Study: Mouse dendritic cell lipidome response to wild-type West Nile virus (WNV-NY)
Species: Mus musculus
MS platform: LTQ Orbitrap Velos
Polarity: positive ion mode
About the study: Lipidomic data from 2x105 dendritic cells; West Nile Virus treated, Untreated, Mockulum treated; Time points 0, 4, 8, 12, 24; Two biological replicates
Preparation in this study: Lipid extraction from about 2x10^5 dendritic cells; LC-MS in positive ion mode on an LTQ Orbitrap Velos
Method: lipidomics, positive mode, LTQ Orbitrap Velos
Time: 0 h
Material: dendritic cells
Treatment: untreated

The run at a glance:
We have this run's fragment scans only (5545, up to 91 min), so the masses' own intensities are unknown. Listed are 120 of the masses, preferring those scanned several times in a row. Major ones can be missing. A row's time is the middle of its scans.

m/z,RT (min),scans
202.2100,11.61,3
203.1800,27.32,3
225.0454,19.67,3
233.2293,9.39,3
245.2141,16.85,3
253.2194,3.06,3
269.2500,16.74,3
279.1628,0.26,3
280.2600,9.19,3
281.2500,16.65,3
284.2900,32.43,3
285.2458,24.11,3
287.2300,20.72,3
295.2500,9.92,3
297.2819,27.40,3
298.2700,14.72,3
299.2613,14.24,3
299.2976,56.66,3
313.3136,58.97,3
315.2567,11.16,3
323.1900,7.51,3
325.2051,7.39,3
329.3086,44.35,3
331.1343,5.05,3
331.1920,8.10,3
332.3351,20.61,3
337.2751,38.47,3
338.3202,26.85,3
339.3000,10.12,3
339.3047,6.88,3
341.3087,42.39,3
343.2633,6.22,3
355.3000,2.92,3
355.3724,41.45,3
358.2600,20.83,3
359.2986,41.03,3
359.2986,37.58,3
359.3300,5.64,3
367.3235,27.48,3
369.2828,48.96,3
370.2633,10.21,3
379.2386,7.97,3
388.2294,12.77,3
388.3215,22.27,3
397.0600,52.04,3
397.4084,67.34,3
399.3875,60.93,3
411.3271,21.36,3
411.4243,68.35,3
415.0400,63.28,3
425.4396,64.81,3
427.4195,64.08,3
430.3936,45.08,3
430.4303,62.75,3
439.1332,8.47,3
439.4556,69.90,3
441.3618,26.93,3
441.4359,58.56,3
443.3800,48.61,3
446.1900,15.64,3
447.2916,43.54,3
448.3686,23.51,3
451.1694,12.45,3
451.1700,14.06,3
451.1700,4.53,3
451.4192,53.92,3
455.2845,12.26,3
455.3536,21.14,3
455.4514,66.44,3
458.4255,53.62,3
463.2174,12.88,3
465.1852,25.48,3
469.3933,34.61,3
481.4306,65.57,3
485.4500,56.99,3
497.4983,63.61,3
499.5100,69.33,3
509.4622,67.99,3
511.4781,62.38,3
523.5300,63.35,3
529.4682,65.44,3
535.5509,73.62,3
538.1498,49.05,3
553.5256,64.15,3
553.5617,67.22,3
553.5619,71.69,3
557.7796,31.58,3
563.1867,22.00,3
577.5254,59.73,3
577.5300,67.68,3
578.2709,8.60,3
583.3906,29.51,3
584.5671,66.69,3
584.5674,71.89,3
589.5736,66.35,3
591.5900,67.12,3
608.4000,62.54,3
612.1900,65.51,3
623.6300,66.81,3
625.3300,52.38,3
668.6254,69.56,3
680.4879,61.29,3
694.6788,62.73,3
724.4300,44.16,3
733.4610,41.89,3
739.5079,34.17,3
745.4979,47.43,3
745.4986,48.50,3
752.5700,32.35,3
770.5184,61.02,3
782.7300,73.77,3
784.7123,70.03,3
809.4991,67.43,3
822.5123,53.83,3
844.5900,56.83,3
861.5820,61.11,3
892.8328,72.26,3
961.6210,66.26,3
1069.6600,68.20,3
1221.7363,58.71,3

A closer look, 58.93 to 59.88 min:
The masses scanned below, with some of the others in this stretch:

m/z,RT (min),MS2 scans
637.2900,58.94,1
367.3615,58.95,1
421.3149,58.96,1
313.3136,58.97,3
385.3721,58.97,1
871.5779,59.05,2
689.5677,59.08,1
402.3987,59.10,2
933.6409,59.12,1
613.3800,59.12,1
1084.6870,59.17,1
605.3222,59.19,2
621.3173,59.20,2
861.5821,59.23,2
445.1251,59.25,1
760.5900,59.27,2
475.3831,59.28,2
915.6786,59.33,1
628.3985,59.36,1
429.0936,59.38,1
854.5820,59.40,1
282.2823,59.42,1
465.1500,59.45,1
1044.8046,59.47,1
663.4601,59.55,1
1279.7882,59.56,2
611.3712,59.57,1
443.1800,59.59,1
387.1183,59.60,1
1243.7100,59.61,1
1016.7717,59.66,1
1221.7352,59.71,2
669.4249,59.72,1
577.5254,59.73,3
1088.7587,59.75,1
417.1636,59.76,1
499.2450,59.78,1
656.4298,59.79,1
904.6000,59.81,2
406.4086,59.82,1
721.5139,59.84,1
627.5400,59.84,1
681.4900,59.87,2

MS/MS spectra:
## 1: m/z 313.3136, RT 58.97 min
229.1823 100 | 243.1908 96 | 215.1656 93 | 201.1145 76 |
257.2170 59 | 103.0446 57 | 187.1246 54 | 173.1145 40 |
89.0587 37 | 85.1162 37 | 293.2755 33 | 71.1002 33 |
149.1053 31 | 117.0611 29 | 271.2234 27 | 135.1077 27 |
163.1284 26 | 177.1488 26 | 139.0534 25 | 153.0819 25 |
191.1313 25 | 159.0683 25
The ion is C20H41O2+. This scan alone may not settle the call. Much of the strong signal is not assigned to this ion.

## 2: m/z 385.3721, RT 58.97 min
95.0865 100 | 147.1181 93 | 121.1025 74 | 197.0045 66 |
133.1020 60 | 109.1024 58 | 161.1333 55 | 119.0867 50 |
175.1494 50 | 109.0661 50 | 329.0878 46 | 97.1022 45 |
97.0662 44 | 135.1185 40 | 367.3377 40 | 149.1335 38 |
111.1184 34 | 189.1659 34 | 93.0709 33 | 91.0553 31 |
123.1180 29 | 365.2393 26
Best ion formula, uncertain: C24H49O3+. This ion alone may not settle the call.
Peak formulas, by exact mass: 189.1659 = C14H21+; 175.1494 = C13H19+; 161.1333 = C12H17+; 149.1335 = C11H17+; 147.1181 = C11H15+; 135.1185 = C10H15+; 133.1020 = C10H13+; 123.1180 = C9H15+; 121.1025 = C9H13+; 119.0867 = C9H11+; 111.1184 = C8H15+; 109.1024 = C8H13+; 109.0661 = C7H9O+; 97.1022 = C7H13+; 97.0662 = C6H9O+; 95.0865 = C7H11+; 93.0709 = C7H9+; 91.0553 = C7H7+

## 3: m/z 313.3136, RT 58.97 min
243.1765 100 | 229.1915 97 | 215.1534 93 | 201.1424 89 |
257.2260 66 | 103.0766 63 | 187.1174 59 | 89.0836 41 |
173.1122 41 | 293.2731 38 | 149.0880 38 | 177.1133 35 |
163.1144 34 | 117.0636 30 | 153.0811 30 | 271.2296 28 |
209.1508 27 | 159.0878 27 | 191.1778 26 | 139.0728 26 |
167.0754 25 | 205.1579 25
The ion is C20H41O2+. This scan alone may not settle the call. Much of the strong signal is not assigned to this ion.

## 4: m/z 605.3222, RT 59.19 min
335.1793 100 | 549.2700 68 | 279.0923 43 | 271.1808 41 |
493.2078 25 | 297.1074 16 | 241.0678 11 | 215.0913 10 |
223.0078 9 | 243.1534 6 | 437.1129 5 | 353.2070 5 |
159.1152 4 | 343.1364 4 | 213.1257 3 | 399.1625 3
Likely Bis (2,4-di-tert-butylphenyl) pentaerythritol diphosphite, CC(C)(C)c1ccc(OP2OCC3(CO2)COP(Oc2ccc(C(C)(C)C)cc2C(C)(C)C)OC3)c(C(C)(C)C)c1 (C33H50O6P2, [M+H]+). This scan alone may not settle the call.
Possible structures for C33H50O6P2 [M+H]+ (probability): Bis (2,4-di-tert-butylphenyl) pentaerythritol diphosphite, CC(C)(C)c1ccc(OP2OCC3(CO2)COP(Oc2ccc(C(C)(C)C)cc2C(C)(C)C)OC3)c(C(C)(C)C)c1 73%; something else 27%

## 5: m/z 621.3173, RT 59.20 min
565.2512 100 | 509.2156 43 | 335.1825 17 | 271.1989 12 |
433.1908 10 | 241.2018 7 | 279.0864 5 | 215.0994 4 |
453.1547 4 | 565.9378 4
Likely formula C33H50O7P2 ([M+H]+, ion C33H51O7P2+). Likely class: Benzene and substituted derivatives. This scan alone may not settle the call.
Possible structures for C33H50O7P2 [M+H]+ (probability): CC(C)(C)c1ccc(OP2OCC3(CO2)COP(=O)(Oc2ccc(C(C)(C)C)cc2C(C)(C)C)OC3)c(C(C)(C)C)c1 29%; CC(C)(C)c1ccc(OP2(=O)OCC3(CO2)COP(=O)(c2ccc(C(C)(C)C)cc2C(C)(C)C)OC3)c(C(C)(C)C)c1 (in silico) 3%; something else 68%
Peak formulas, by exact mass: 565.2512 = C29H43O7P2+; 433.1908 = C20H35O6P2+

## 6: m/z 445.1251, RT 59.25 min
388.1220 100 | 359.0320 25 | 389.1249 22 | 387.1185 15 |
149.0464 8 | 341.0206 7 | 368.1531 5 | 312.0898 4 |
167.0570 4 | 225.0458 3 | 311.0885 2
Likely metal adduct ion.

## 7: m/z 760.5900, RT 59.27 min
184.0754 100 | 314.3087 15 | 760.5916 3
Likely formula C42H82NO8P ([M+H]+, ion C42H83NO8P+).
Peak formulas, by exact mass: 760.5916 = precursor; 314.3087 = C19H40NO2+; 184.0754 = C5H15NO4P+

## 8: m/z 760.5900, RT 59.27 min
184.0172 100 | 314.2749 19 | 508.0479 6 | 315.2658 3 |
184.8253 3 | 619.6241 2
A weak lead: PC 34:1, C42H82NO8P, [M+H]+.
Peak formulas, by exact mass: 314.2749 = C18H36NO3+; 184.0172 = C7H7NO3P+

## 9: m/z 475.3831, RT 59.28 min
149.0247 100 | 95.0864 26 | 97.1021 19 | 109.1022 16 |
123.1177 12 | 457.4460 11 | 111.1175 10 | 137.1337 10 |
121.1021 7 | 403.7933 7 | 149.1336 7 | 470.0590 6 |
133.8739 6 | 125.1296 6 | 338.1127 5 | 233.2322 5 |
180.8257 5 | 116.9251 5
Likely formula C30H50O4 ([M+H]+, ion C30H51O4+).
Peak formulas, by exact mass: 149.1336 = C11H17+; 149.0247 = C8H5O3+; 137.1337 = C10H17+; 123.1177 = C9H15+; 121.1021 = C9H13+; 111.1175 = C8H15+; 109.1022 = C8H13+; 97.1021 = C7H13+; 95.0864 = C7H11+

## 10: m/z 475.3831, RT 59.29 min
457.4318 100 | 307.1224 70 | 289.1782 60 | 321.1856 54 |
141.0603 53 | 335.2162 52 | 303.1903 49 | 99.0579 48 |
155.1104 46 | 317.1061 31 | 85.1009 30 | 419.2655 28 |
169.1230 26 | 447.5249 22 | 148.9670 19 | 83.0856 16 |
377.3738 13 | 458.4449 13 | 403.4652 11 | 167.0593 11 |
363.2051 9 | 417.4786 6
Best ion formula, uncertain: C30H51O4+. This scan alone may not settle the call. Much of the strong signal is not assigned to this ion.

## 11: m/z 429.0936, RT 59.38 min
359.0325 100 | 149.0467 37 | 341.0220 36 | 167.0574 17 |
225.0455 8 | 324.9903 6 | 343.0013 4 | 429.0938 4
Likely siloxane background ion.

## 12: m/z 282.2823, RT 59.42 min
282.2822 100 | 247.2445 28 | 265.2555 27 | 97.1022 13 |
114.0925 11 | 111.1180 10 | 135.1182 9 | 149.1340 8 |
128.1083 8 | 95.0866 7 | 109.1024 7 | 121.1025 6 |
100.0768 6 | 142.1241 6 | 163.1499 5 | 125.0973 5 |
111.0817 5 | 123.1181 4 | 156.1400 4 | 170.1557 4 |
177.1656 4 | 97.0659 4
Probably FA 18:1 amide, C18H35NO, as [M+H]+.
Peak formulas, by exact mass: 282.2822 = precursor; 265.2555 = C18H33O+; 247.2445 = C18H31+; 170.1557 = C10H20NO+; 156.1400 = C9H18NO+; 149.1340 = C11H17+; 142.1241 = C8H16NO+; 135.1182 = C10H15+; 128.1083 = C7H14NO+; 125.0973 = C8H13O+; 123.1181 = C9H15+; 121.1025 = C9H13+; 114.0925 = C6H12NO+; 111.1180 = C8H15+; 111.0817 = C7H11O+; 109.1024 = C8H13+; 100.0768 = C5H10NO+; 97.1022 = C7H13+; 97.0659 = C6H9O+; 95.0866 = C7H11+

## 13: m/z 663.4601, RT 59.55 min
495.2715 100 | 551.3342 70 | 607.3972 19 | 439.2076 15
Likely Tris(2,4-di-tert-butylphenyl)phosphate, CC(C)(C)c1ccc(OP(=O)(Oc2ccc(C(C)(C)C)cc2C(C)(C)C)Oc2ccc(C(C)(C)C)cc2C(C)(C)C)c(C(C)(C)C)c1 (C42H63O4P, [M+H]+).
Possible structures for C42H63O4P [M+H]+ (probability): Tris(2,4-di-tert-butylphenyl)phosphate, CC(C)(C)c1ccc(OP(=O)(Oc2ccc(C(C)(C)C)cc2C(C)(C)C)Oc2ccc(C(C)(C)C)cc2C(C)(C)C)c(C(C)(C)C)c1 80%; tris(3,5-ditert-butylphenyl) phosphate, CC(C)(C)c1cc(OP(=O)(Oc2cc(C(C)(C)C)cc(C(C)(C)C)c2)Oc2cc(C(C)(C)C)cc(C(C)(C)C)c2)cc(C(C)(C)C)c1 4%; something else 16%
Peak formulas, by exact mass: 607.3972 = C38H56O4P+; 551.3342 = C34H48O4P+; 495.2715 = C30H40O4P+; 439.2076 = C26H32O4P+

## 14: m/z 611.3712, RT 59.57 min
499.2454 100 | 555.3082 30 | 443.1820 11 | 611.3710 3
Best ion formula, uncertain: C40H52O3P+. Likely class: Benzene and substituted derivatives.
Possible structures for C40H51O3P [M+H]+ (probability): CC(C)(C)c1ccc(OP(Oc2ccc(-c3ccccc3)cc2)Oc2ccc(C(C)(C)C)cc2C(C)(C)C)c(C(C)(C)C)c1 (in silico) 10%; something else 90%
Peak formulas, by exact mass: 611.3710 = precursor; 555.3082 = C36H44O3P+; 499.2454 = C32H36O3P+; 443.1820 = C28H28O3P+

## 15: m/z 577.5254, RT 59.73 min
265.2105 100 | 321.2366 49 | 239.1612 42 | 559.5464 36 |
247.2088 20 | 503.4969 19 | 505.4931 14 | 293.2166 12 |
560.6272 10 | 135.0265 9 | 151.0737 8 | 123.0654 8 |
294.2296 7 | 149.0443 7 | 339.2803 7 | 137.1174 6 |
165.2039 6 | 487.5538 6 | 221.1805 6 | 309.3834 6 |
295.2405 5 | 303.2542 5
The ion is C37H69O4+. This scan alone may not settle the call. Much of the strong signal is not assigned to this ion.

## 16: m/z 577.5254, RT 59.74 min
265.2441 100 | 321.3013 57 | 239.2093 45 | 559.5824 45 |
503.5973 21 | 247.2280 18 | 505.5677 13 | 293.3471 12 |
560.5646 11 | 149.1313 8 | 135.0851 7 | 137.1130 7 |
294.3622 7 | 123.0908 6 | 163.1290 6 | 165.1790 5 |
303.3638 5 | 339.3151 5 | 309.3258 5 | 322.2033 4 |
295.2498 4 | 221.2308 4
The ion is C37H69O4+. This scan alone may not settle the call.

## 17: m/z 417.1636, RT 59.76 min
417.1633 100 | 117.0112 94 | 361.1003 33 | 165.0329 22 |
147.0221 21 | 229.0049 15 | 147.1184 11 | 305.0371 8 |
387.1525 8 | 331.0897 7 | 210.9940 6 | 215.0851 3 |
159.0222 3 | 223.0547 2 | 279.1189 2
Tentatively CC(C)(C)c1ccc(OP2OCC3(COP(O)OC3)CO2)c(C(C)(C)C)c1 or a related isomer (C19H30O6P2, [M+H]+).
Possible structures for C19H30O6P2 [M+H]+ (probability): CC(C)(C)c1ccc(OP2OCC3(COP(O)OC3)CO2)c(C(C)(C)C)c1 35%; CC(C)(C)c1cccc(C(C)(C)C)c1OP1OCC2(COP(O)OC2)CO1 (in silico) 3%; something else 62%
Peak formulas, by exact mass: 417.1633 = precursor; 387.1525 = C18H29O5P2+; 361.1003 = C15H23O6P2+; 331.0897 = C14H21O5P2+; 305.0371 = C11H15O6P2+; 210.9940 = C5H9O5P2+; 147.1184 = C11H15+; 147.0221 = C5H8O3P+

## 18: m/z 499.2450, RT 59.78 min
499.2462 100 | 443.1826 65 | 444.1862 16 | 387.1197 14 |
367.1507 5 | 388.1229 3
Best ion formula, uncertain: C32H36O3P+. This scan alone may not settle the call.
Peak formulas, by exact mass: 499.2462 = precursor; 443.1826 = C28H28O3P+; 387.1197 = C24H20O3P+

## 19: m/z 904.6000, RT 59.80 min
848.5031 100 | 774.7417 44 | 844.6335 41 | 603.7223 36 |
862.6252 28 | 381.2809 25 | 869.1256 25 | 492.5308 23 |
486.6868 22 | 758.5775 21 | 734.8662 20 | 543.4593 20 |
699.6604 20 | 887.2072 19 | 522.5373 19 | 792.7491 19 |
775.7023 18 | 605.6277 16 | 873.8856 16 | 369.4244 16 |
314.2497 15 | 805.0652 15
Best ion formula, uncertain: C47H87NO13P+. This scan alone may not settle the call.

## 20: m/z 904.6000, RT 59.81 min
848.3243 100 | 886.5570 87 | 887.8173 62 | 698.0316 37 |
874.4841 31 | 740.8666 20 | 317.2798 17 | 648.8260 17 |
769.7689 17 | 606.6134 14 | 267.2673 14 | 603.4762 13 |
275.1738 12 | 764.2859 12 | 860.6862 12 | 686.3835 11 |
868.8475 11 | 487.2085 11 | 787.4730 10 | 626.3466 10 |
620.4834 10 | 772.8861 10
Best ion formula, uncertain: C47H87NO13P+. This scan alone may not settle the call.

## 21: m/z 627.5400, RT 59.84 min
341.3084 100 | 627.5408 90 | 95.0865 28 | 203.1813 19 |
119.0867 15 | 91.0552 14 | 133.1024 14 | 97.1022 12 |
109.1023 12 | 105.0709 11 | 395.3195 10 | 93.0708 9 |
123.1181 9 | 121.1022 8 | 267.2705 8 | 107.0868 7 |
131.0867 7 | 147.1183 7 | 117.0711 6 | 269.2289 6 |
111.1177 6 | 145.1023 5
Best ion formula, uncertain: C41H71O4+.
Peak formulas, by exact mass: 627.5408 = precursor; 395.3195 = C24H43O4+; 341.3084 = C21H41O3+; 269.2289 = C20H29+; 267.2705 = C18H35O+; 203.1813 = C15H23+; 147.1183 = C11H15+; 145.1023 = C11H13+; 133.1024 = C10H13+; 131.0867 = C10H11+; 123.1181 = C9H15+; 121.1022 = C9H13+; 119.0867 = C9H11+; 117.0711 = C9H9+; 111.1177 = C8H15+; 109.1023 = C8H13+; 107.0868 = C8H11+; 105.0709 = C8H9+; 97.1022 = C7H13+; 95.0865 = C7H11+; 93.0708 = C7H9+; 91.0552 = C7H7+

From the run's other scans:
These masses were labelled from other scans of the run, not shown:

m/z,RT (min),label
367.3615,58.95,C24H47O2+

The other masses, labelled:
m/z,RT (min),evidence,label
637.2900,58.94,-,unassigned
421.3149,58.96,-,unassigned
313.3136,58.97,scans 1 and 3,probably C20H41O2+ (the spectrum may be mixed)
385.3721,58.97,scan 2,tentatively C24H49O3+
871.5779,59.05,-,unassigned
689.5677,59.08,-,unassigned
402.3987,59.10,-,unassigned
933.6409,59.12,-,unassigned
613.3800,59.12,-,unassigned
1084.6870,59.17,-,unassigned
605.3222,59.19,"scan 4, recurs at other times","likely Bis (2,4-di-tert-butylphenyl) pentaerythritol diphosphite, C33H50O6P2 [M+H]+, usually a lab contaminant (perhaps background, or a peak's tail)"
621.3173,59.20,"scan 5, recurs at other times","probably C33H50O7P2 [M+H]+ (perhaps background, or a peak's tail)"
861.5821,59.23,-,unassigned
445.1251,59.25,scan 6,probably a metal adduct ion
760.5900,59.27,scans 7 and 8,"tentatively PC 34:1, C42H82NO8P [M+H]+"
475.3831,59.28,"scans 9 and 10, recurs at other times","probably C30H50O4 [M+H]+ (perhaps background, or a peak's tail)"
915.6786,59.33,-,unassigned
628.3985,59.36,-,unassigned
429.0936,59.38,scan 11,probably a siloxane background ion
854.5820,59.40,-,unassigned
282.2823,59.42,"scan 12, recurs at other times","likely FA 18:1 amide, C18H35NO [M+H]+, usually a lab contaminant (perhaps background, or a peak's tail)"
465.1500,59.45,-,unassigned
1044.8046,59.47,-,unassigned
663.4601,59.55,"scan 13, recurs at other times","likely Tris(2,4-di-tert-butylphenyl)phosphate, C42H63O4P [M+H]+, usually a lab contaminant (perhaps background, or a peak's tail)"
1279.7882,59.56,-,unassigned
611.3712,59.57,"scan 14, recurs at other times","tentatively C40H52O3P+ (perhaps background, or a peak's tail)"
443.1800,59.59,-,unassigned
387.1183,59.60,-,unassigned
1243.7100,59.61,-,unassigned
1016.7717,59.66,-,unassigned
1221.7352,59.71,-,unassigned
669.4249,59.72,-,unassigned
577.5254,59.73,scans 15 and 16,probably C37H69O4+ (the spectrum may be mixed)
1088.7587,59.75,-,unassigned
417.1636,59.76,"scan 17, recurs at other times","tentatively CC(C)(C)c1ccc(OP2OCC3(COP(O)OC3)CO2)c(C(C)(C)C)c1 or an isomer, C19H30O6P2 [M+H]+, usually a lab contaminant (perhaps background, or a peak's tail)"
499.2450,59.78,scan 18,tentatively C32H36O3P+
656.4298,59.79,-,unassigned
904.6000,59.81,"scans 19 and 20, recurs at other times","tentatively C47H87NO13P+ (perhaps background, or a peak's tail)"
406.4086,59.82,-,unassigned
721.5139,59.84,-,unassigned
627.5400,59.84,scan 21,tentatively C41H71O4+
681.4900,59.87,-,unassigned